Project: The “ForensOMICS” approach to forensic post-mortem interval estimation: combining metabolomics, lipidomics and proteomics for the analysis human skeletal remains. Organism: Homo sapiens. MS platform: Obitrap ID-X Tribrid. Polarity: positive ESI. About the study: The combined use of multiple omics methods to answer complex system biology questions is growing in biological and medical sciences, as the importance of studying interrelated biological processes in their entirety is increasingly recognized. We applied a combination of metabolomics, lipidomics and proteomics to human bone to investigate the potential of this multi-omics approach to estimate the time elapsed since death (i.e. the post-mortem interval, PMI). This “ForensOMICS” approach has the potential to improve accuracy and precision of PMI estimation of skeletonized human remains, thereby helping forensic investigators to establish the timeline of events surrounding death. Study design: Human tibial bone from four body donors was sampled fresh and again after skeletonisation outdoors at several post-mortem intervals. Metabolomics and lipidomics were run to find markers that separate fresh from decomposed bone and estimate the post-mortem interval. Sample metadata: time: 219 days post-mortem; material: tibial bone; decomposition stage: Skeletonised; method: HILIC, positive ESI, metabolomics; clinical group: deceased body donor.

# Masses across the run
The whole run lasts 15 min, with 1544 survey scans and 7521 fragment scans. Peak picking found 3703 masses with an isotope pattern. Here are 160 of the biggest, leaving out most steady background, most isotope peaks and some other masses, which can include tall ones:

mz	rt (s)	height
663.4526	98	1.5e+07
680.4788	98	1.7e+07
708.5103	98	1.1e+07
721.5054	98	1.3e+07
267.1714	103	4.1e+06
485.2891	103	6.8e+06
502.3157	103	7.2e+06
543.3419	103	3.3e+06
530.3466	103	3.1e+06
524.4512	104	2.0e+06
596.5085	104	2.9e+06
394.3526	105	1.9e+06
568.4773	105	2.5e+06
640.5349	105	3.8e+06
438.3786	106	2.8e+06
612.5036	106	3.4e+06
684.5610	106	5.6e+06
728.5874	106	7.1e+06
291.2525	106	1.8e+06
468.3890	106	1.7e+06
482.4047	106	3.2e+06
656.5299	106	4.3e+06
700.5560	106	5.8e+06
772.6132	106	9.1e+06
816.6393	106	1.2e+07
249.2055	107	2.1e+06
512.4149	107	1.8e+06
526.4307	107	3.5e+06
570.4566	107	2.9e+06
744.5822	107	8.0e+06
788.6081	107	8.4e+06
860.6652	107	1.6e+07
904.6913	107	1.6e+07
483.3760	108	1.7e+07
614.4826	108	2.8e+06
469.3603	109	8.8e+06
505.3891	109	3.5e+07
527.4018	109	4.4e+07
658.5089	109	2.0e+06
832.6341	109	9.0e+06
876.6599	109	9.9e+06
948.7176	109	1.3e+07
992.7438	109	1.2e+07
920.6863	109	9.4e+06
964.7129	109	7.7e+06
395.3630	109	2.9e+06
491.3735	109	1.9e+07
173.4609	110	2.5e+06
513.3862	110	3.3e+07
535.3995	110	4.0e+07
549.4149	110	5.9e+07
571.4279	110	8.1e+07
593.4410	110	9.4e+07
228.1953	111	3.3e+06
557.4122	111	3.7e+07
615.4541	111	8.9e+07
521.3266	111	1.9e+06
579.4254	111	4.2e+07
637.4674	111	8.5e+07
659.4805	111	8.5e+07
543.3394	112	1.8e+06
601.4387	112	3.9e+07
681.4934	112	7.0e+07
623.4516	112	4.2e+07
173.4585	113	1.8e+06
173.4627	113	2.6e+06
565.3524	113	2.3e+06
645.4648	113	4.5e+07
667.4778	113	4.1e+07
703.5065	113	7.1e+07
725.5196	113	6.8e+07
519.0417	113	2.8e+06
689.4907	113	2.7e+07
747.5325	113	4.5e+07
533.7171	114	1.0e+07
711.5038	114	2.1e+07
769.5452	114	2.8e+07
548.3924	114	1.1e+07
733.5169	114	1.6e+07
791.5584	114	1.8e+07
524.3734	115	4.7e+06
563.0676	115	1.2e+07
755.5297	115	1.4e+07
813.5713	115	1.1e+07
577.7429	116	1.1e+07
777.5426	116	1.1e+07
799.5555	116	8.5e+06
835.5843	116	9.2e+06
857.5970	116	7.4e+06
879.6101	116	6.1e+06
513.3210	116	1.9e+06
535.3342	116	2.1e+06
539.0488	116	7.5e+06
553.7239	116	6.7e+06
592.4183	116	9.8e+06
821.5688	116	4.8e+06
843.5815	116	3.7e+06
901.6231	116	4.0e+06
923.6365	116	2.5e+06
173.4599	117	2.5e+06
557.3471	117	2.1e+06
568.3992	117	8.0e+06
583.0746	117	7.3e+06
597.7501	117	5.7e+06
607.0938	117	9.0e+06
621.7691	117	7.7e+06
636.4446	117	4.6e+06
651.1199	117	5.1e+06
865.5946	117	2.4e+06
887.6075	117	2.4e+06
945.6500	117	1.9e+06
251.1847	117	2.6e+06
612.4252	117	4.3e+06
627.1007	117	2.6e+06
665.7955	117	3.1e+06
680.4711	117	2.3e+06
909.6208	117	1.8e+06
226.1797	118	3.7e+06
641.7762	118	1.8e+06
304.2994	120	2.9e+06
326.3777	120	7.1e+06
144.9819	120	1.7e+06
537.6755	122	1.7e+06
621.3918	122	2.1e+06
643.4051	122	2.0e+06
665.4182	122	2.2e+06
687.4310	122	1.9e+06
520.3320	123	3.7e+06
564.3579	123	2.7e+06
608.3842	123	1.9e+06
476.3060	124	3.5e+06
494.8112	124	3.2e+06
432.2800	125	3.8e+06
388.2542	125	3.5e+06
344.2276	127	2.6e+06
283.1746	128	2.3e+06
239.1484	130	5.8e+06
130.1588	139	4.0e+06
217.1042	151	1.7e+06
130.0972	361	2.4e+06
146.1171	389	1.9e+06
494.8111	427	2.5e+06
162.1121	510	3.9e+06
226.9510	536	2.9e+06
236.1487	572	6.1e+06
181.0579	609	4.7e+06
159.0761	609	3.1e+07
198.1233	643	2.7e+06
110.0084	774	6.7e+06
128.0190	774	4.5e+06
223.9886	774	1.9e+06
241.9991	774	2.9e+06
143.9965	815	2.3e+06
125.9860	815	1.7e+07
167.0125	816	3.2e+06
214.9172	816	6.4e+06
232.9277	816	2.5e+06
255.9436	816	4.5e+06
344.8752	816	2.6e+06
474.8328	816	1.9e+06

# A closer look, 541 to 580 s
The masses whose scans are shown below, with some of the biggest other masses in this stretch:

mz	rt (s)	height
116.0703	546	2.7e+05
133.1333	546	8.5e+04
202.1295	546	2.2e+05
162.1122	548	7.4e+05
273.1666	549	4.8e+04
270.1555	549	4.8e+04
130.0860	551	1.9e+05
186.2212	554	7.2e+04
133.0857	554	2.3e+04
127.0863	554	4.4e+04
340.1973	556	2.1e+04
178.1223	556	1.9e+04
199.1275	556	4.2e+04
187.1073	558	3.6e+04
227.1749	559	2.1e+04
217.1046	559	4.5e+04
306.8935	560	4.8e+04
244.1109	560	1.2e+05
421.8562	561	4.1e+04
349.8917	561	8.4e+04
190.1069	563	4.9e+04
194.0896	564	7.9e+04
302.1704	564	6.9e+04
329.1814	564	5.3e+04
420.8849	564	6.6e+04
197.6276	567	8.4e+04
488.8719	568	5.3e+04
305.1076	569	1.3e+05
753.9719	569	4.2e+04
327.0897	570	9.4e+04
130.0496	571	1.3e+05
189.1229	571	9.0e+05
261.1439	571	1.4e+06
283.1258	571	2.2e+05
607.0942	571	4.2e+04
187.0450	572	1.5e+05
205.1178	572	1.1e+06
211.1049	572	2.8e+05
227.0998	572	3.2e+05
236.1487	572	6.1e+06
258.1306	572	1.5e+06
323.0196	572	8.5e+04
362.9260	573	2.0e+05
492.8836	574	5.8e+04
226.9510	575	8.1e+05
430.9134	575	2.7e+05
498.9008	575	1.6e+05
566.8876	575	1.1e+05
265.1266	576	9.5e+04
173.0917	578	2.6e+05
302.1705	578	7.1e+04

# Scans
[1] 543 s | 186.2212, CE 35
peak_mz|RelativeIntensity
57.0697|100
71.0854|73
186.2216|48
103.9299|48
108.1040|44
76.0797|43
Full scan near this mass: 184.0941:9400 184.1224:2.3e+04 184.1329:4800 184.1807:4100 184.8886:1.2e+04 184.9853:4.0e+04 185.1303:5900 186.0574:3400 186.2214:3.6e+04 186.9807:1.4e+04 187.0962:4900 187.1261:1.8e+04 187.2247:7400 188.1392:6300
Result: Peaks explained: 71.0854 C5H11+, 57.0697 C4H9+. Ion formula C12H28N+; adduct and structure open. (p = 1.00) Likely class: Organonitrogen compounds.

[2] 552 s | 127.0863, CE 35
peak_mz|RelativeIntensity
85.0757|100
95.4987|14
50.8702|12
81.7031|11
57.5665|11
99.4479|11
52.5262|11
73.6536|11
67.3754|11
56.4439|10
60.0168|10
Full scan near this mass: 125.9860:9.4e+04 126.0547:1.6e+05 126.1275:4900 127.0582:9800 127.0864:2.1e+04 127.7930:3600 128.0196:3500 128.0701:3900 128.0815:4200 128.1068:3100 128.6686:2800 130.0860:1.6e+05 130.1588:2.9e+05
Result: Neutral losses: C2H2O to 85.0757. Ion formula C6H11N2O+; adduct and structure open. This scan alone may not settle the call.

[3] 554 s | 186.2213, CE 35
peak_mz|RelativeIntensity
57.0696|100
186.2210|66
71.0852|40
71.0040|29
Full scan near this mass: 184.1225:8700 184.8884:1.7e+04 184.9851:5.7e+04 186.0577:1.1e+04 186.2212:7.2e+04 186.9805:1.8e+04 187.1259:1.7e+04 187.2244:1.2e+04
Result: Ion formula C12H28N+; adduct and structure open. (p = 1.00) Likely class: Organonitrogen compounds.

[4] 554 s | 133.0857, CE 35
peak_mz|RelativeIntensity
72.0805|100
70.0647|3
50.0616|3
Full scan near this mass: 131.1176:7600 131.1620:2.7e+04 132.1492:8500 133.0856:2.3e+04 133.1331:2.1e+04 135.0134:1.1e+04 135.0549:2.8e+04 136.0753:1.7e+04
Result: Ion formula C6H13O3+; adduct and structure open. Much of the strong signal is not assigned to this ion.

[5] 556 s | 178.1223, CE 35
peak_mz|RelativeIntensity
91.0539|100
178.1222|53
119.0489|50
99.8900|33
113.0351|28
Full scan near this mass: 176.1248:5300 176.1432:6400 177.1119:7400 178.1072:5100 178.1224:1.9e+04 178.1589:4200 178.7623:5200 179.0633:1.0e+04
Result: Ion formula C11H16NO+; adduct and structure open. (p = 1.00)

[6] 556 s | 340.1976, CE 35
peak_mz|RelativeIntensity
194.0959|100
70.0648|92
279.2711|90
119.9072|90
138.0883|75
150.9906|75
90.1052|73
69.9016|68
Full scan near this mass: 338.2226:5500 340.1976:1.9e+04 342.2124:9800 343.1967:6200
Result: Ion formula C15H26N5O4+; adduct and structure open. This scan alone may not settle the call.

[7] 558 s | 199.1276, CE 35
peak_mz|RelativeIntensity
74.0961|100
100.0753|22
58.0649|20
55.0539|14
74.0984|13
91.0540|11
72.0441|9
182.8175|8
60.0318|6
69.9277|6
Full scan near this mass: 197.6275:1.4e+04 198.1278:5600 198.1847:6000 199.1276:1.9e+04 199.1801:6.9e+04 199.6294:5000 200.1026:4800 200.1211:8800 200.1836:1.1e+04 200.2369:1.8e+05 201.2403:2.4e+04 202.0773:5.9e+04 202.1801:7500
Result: No confident formula. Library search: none. The spectrum may be mixed.

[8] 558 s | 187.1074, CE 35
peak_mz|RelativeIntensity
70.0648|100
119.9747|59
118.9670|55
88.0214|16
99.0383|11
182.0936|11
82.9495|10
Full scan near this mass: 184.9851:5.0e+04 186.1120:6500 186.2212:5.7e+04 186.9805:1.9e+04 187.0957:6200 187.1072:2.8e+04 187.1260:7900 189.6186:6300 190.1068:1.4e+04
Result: Ion C8H15N2O3+, likely [M+H]+ of C8H14N2O3; structure open. Much of the strong signal is not assigned to this ion. The spectrum may be mixed.

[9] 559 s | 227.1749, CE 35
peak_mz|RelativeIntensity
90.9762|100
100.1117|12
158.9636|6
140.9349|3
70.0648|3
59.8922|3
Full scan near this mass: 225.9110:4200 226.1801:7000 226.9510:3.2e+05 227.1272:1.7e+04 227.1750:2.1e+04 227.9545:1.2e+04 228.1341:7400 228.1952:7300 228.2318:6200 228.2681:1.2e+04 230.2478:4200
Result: Best ion formula, uncertain: C12H23N2O2+. The call may need more than this one scan. Much of the strong signal is not assigned to this ion. The spectrum may be mixed.

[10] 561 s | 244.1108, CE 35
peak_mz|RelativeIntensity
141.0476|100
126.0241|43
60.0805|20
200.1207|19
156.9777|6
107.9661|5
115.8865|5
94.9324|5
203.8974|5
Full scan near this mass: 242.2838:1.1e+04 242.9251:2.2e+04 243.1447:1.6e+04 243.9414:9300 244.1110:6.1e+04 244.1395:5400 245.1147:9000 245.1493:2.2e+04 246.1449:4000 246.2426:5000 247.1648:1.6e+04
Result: Neutral losses: CO2 to 200.1207. [M+H]+ of C10H17N3O2S, probably S-methyl-ergothioneine, CSc1ncc(CC(C(=O)[O-])[N+](C)(C)C)[nH]1. (p = 0.80). Likely class: Carboxylic acids and derivatives.
Chance of each structure for C10H17N3O2S [M+H]+:
- S-methyl-ergothioneine, CSc1ncc(CC(C(=O)[O-])[N+](C)(C)C)[nH]1 (0.80)
- not listed (0.20)

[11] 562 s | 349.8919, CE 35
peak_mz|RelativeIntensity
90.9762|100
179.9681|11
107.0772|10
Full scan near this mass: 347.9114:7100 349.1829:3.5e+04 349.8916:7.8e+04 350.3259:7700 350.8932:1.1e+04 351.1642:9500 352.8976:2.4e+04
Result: Likely inorganic or metal-containing ion. This scan alone may not settle the call. (p = 0.78)

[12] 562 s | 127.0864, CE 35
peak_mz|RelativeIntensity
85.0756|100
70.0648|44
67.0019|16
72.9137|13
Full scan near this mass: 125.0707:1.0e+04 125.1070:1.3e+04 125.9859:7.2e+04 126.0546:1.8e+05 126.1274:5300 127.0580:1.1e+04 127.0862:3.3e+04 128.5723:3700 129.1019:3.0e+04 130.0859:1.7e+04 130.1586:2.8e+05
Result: Neutral losses: C2H2O to 85.0756. Peaks explained: 85.0756 C4H9N2+, 70.0648 C4H8N+. Ion C6H11N2O+, likely [M+H]+ of C6H10N2O; structure open. (p = 0.82)

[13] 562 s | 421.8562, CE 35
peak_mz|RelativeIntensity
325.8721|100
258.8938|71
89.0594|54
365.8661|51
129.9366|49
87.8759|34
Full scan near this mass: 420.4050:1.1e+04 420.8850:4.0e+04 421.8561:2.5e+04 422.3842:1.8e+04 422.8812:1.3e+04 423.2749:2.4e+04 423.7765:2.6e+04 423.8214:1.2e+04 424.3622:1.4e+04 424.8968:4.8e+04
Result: Likely inorganic or metal-containing ion. (p = 0.65)

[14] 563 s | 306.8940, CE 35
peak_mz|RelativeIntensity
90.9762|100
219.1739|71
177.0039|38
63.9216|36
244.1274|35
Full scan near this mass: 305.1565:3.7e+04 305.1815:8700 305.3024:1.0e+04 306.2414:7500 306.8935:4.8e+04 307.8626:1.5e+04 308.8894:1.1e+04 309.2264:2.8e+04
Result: Likely inorganic or metal-containing ion. This scan alone may not settle the call. (p = 0.76)

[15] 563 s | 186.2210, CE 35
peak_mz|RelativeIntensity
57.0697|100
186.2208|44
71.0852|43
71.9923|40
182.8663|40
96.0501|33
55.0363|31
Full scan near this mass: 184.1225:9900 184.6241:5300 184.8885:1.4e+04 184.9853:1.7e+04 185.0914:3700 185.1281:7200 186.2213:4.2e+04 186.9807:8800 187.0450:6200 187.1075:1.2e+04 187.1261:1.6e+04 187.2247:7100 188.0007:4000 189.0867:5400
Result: Ion formula C12H28N+; adduct and structure open.

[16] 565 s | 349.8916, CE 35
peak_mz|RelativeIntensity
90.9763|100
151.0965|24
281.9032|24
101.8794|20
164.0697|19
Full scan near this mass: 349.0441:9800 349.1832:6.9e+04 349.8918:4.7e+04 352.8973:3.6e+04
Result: Likely inorganic or metal-containing ion. (p = 0.65)

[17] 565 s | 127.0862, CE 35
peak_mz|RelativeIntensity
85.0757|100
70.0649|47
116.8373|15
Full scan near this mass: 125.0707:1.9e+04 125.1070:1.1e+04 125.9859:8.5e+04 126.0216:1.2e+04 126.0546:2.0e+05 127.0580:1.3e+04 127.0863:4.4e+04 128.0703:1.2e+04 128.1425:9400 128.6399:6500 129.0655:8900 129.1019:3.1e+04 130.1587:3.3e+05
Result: Neutral losses: C2H2O to 85.0757. Assigned ions: 85.0757 C4H9N2+, 70.0649 C4H8N+. Ion C6H11N2O+, likely [M+H]+ of C6H10N2O; structure open. (p = 0.79)

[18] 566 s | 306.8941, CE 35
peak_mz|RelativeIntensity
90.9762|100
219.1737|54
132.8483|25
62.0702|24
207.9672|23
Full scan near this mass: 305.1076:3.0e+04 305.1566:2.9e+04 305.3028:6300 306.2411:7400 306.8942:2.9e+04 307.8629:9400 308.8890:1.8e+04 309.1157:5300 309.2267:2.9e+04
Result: Likely inorganic or metal-containing ion. (p = 0.65)

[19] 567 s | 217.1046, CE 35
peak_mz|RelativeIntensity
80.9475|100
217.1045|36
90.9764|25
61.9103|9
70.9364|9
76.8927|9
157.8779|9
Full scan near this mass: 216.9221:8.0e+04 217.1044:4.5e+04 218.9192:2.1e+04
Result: Likely inorganic or metal-containing ion. This scan alone may not settle the call. (p = 0.78) The spectrum may be mixed.

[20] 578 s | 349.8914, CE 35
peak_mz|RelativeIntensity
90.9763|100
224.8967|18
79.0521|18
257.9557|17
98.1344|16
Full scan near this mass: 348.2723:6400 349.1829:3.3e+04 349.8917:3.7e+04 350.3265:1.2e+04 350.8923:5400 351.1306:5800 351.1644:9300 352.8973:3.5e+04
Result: Likely inorganic or metal-containing ion. (p = 0.65)

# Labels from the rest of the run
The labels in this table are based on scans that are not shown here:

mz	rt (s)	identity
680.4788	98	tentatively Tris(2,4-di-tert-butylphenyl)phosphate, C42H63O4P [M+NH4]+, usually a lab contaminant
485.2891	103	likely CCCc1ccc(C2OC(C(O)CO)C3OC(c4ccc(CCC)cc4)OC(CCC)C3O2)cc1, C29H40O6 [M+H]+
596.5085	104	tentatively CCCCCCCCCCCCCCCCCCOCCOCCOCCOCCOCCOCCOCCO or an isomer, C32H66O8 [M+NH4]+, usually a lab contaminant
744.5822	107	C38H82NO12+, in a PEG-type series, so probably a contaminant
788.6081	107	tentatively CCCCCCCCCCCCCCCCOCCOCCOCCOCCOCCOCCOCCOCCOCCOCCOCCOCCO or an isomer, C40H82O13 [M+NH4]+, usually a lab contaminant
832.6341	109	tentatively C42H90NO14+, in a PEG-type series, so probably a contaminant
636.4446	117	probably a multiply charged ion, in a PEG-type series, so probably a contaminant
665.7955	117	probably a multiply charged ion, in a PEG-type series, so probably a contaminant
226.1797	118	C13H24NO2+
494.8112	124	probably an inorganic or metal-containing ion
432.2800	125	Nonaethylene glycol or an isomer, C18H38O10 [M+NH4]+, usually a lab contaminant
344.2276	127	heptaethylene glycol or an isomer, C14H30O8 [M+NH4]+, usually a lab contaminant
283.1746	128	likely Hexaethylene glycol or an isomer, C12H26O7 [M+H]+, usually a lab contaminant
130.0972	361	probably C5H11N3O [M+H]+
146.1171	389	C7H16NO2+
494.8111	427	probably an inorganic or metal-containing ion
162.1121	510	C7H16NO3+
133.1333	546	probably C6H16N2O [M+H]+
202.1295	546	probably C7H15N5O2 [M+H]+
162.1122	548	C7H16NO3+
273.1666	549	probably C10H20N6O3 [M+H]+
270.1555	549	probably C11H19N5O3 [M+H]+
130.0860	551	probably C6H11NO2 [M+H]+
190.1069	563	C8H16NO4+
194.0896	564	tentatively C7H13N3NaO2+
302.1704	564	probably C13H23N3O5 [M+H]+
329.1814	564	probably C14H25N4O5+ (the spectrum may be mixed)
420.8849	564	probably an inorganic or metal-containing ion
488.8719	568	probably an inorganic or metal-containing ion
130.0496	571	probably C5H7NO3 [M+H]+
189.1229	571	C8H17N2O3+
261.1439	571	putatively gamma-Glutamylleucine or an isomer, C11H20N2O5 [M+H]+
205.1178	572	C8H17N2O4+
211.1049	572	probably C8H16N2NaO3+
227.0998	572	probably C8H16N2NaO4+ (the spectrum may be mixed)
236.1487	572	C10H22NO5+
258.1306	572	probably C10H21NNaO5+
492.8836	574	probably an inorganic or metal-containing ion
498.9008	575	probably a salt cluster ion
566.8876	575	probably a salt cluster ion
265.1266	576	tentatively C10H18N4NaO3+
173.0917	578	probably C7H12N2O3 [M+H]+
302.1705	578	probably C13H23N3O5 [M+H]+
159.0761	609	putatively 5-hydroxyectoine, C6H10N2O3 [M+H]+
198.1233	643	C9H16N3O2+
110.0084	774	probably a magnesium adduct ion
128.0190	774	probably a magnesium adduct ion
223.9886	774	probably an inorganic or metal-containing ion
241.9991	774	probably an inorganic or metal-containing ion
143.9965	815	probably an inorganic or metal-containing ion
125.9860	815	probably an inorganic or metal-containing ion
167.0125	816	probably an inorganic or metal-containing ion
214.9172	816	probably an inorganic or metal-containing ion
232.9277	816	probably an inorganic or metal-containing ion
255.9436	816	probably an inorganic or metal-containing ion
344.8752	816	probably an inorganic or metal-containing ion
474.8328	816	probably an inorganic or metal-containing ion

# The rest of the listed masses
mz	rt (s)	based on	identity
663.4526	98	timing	probably [M+H]+ of the molecule that gives 680.4788 (tentatively Tris(2,4-di-tert-butylphenyl)phosphate), usually a lab contaminant
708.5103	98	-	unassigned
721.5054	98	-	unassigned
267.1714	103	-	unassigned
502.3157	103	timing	probably [M+NH4]+ of the molecule that gives 485.2891 (C29H40O6)
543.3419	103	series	likely an ethoxylated polymer, one of a series with steps of C2H4O
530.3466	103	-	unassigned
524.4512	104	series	likely an ethoxylated polymer, one of a series with steps of C2H4O
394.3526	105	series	likely an ethoxylated polymer, one of a series with steps of C2H4O
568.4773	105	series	likely an ethoxylated polymer, one of a series with steps of C2H4O
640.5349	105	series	likely an ethoxylated polymer, one of a series with steps of C2H4O
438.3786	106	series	likely an ethoxylated polymer, one of a series with steps of C2H4O
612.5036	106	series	likely an ethoxylated polymer, one of a series with steps of C2H4O
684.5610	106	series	likely an ethoxylated polymer, one of a series with steps of C2H4O
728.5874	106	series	likely an ethoxylated polymer, one of a series with steps of C2H4O
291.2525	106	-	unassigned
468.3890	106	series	likely an ethoxylated polymer, one of a series with steps of C2H4O
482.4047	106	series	likely an ethoxylated polymer, one of a series with steps of C2H4O
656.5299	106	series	likely an ethoxylated polymer, one of a series with steps of C2H4O
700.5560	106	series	likely an ethoxylated polymer, one of a series with steps of C2H4O
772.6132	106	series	likely an ethoxylated polymer, one of a series with steps of C2H4O
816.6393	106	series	likely an ethoxylated polymer, one of a series with steps of C2H4O
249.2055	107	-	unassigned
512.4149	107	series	likely an ethoxylated polymer, one of a series with steps of C2H4O
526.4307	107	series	likely an ethoxylated polymer, one of a series with steps of C2H4O
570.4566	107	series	likely an ethoxylated polymer, one of a series with steps of C2H4O
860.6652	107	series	likely an ethoxylated polymer, one of a series with steps of C2H4O
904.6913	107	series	likely an ethoxylated polymer, one of a series with steps of C2H4O
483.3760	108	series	likely an ethoxylated polymer, one of a series with steps of C2H4O
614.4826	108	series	likely an ethoxylated polymer, one of a series with steps of C2H4O
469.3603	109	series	likely an ethoxylated polymer, one of a series with steps of C2H4O
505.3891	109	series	likely an ethoxylated polymer, one of a series with steps of C2H4O
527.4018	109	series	likely an ethoxylated polymer, one of a series with steps of C2H4O
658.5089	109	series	likely an ethoxylated polymer, one of a series with steps of C2H4O
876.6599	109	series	likely an ethoxylated polymer, one of a series with steps of C2H4O
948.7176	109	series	likely an ethoxylated polymer, one of a series with steps of C2H4O
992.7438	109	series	likely an ethoxylated polymer, one of a series with steps of C2H4O
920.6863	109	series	likely an ethoxylated polymer, one of a series with steps of C2H4O
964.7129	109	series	likely an ethoxylated polymer, one of a series with steps of C2H4O
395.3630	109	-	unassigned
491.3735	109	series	likely an ethoxylated polymer, one of a series with steps of C2H4O
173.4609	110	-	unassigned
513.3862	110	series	likely an ethoxylated polymer, one of a series with steps of C2H4O
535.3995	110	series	likely an ethoxylated polymer, one of a series with steps of C2H4O
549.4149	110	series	likely an ethoxylated polymer, one of a series with steps of C2H4O
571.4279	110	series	likely an ethoxylated polymer, one of a series with steps of C2H4O
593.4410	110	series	likely an ethoxylated polymer, one of a series with steps of C2H4O
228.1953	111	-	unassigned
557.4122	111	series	likely an ethoxylated polymer, one of a series with steps of C2H4O
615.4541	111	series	likely an ethoxylated polymer, one of a series with steps of C2H4O
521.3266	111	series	likely an ethoxylated polymer, one of a series with steps of C2H4O
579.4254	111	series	likely an ethoxylated polymer, one of a series with steps of C2H4O
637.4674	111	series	likely an ethoxylated polymer, one of a series with steps of C2H4O
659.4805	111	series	likely an ethoxylated polymer, one of a series with steps of C2H4O
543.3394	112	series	likely an ethoxylated polymer, one of a series with steps of C2H4O
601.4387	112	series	likely an ethoxylated polymer, one of a series with steps of C2H4O
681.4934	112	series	likely an ethoxylated polymer, one of a series with steps of C2H4O
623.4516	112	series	likely an ethoxylated polymer, one of a series with steps of C2H4O
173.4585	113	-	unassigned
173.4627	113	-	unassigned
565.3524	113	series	likely an ethoxylated polymer, one of a series with steps of C2H4O
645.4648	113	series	likely an ethoxylated polymer, one of a series with steps of C2H4O
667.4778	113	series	likely an ethoxylated polymer, one of a series with steps of C2H4O
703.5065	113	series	likely an ethoxylated polymer, one of a series with steps of C2H4O
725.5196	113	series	likely an ethoxylated polymer, one of a series with steps of C2H4O
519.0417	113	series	likely an ethoxylated polymer, one of a series with steps of C2H4O
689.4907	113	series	likely an ethoxylated polymer, one of a series with steps of C2H4O
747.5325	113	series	likely an ethoxylated polymer, one of a series with steps of C2H4O
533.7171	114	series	likely an ethoxylated polymer, one of a series with steps of C2H4O
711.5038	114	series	likely an ethoxylated polymer, one of a series with steps of C2H4O
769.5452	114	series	likely an ethoxylated polymer, one of a series with steps of C2H4O
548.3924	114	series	likely an ethoxylated polymer, one of a series with steps of C2H4O
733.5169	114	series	likely an ethoxylated polymer, one of a series with steps of C2H4O
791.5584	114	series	likely an ethoxylated polymer, one of a series with steps of C2H4O
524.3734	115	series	likely an ethoxylated polymer, one of a series with steps of C2H4O
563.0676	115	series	likely an ethoxylated polymer, one of a series with steps of C2H4O
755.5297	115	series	likely an ethoxylated polymer, one of a series with steps of C2H4O
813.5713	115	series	likely an ethoxylated polymer, one of a series with steps of C2H4O
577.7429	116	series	likely an ethoxylated polymer, one of a series with steps of C2H4O
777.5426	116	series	likely an ethoxylated polymer, one of a series with steps of C2H4O
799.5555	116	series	likely an ethoxylated polymer, one of a series with steps of C2H4O
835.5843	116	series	likely an ethoxylated polymer, one of a series with steps of C2H4O
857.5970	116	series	likely an ethoxylated polymer, one of a series with steps of C2H4O
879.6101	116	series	likely an ethoxylated polymer, one of a series with steps of C2H4O
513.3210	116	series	likely an ethoxylated polymer, one of a series with steps of C2H4O
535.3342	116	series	likely an ethoxylated polymer, one of a series with steps of C2H4O
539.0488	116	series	likely an ethoxylated polymer, one of a series with steps of C2H4O
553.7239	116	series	likely an ethoxylated polymer, one of a series with steps of C2H4O
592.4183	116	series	likely an ethoxylated polymer, one of a series with steps of C2H4O
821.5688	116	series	likely an ethoxylated polymer, one of a series with steps of C2H4O
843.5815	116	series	likely an ethoxylated polymer, one of a series with steps of C2H4O
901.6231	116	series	likely an ethoxylated polymer, one of a series with steps of C2H4O
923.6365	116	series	likely an ethoxylated polymer, one of a series with steps of C2H4O
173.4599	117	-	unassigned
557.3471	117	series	likely an ethoxylated polymer, one of a series with steps of C2H4O
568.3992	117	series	likely an ethoxylated polymer, one of a series with steps of C2H4O
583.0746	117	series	likely an ethoxylated polymer, one of a series with steps of C2H4O
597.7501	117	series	likely an ethoxylated polymer, one of a series with steps of C2H4O
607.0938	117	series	likely an ethoxylated polymer, one of a series with steps of C2H4O
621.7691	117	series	likely an ethoxylated polymer, one of a series with steps of C2H4O
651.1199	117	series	likely an ethoxylated polymer, one of a series with steps of C2H4O
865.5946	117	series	likely an ethoxylated polymer, one of a series with steps of C2H4O
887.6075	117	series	likely an ethoxylated polymer, one of a series with steps of C2H4O
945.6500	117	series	likely an ethoxylated polymer, one of a series with steps of C2H4O
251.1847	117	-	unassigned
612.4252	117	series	likely an ethoxylated polymer, one of a series with steps of C2H4O
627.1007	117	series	likely an ethoxylated polymer, one of a series with steps of C2H4O
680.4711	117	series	likely an ethoxylated polymer, one of a series with steps of C2H4O
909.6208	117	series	likely an ethoxylated polymer, one of a series with steps of C2H4O
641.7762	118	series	likely an ethoxylated polymer, one of a series with steps of C2H4O
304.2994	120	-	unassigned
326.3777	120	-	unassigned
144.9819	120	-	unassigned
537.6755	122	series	likely an ethoxylated polymer, one of a series with steps of C2H4O
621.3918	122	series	likely an ethoxylated polymer, one of a series with steps of C2H4O
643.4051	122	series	likely an ethoxylated polymer, one of a series with steps of C2H4O
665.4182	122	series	likely an ethoxylated polymer, one of a series with steps of C2H4O
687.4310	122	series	likely an ethoxylated polymer, one of a series with steps of C2H4O
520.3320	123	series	likely an ethoxylated polymer, one of a series with steps of C2H4O
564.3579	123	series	likely an ethoxylated polymer, one of a series with steps of C2H4O
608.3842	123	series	likely an ethoxylated polymer, one of a series with steps of C2H4O
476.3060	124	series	likely an ethoxylated polymer, one of a series with steps of C2H4O
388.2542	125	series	likely an ethoxylated polymer, one of a series with steps of C2H4O
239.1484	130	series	likely an ethoxylated polymer, one of a series with steps of C2H4O
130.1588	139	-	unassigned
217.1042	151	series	likely an ethoxylated polymer, one of a series with steps of C2H4O
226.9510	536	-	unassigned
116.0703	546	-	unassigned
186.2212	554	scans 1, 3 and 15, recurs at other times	C12H28N+ (perhaps background, or a peak's tail)
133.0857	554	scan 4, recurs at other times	probably C6H13O3+ (the spectrum may be mixed) (perhaps background, or a peak's tail)
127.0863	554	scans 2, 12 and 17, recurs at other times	probably C6H10N2O [M+H]+ (perhaps background, or a peak's tail)
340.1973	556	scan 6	probably C15H26N5O4+
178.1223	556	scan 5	C11H16NO+
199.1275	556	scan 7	unassigned
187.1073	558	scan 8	probably C8H14N2O3 [M+H]+ (the spectrum may be mixed)
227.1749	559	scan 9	tentatively C12H23N2O2+ (the spectrum may be mixed)
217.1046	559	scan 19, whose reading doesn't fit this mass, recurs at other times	unassigned (perhaps background, or a peak's tail)
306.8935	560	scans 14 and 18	probably an inorganic or metal-containing ion
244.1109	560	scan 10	likely S-methyl-ergothioneine, C10H17N3O2S [M+H]+
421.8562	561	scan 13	probably an inorganic or metal-containing ion
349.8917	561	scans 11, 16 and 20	probably an inorganic or metal-containing ion
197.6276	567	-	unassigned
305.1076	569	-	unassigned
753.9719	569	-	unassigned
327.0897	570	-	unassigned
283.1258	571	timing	probably [M+Na]+ of the molecule that gives 261.1439 (putatively gamma-Glutamylleucine or an isomer)
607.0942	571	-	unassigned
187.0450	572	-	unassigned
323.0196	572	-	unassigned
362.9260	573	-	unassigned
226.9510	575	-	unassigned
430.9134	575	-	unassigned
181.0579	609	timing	probably [M+Na]+ of the molecule that gives 159.0761 (putatively 5-hydroxyectoine)

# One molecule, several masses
- At 98 s, 2 masses probably come from one molecule, tentatively Tris(2,4-di-tert-butylphenyl)phosphate (C42H63O4P), usually a lab contaminant: 680.4788 [M+NH4]+ and 663.4526 [M+H]+.
- At 103 s, 2 masses probably come from one molecule, likely CCCc1ccc(C2OC(C(O)CO)C3OC(c4ccc(CCC)cc4)OC(CCC)C3O2)cc1 (C29H40O6): 485.2891 [M+H]+ and 502.3157 [M+NH4]+.
- At 571 s, 2 masses probably come from one molecule, putatively gamma-Glutamylleucine or an isomer (C11H20N2O5): 261.1439 [M+H]+ and 283.1258 [M+Na]+.
- At 609 s, 2 masses probably come from one molecule, putatively 5-hydroxyectoine (C6H10N2O3): 159.0761 [M+H]+ and 181.0579 [M+Na]+.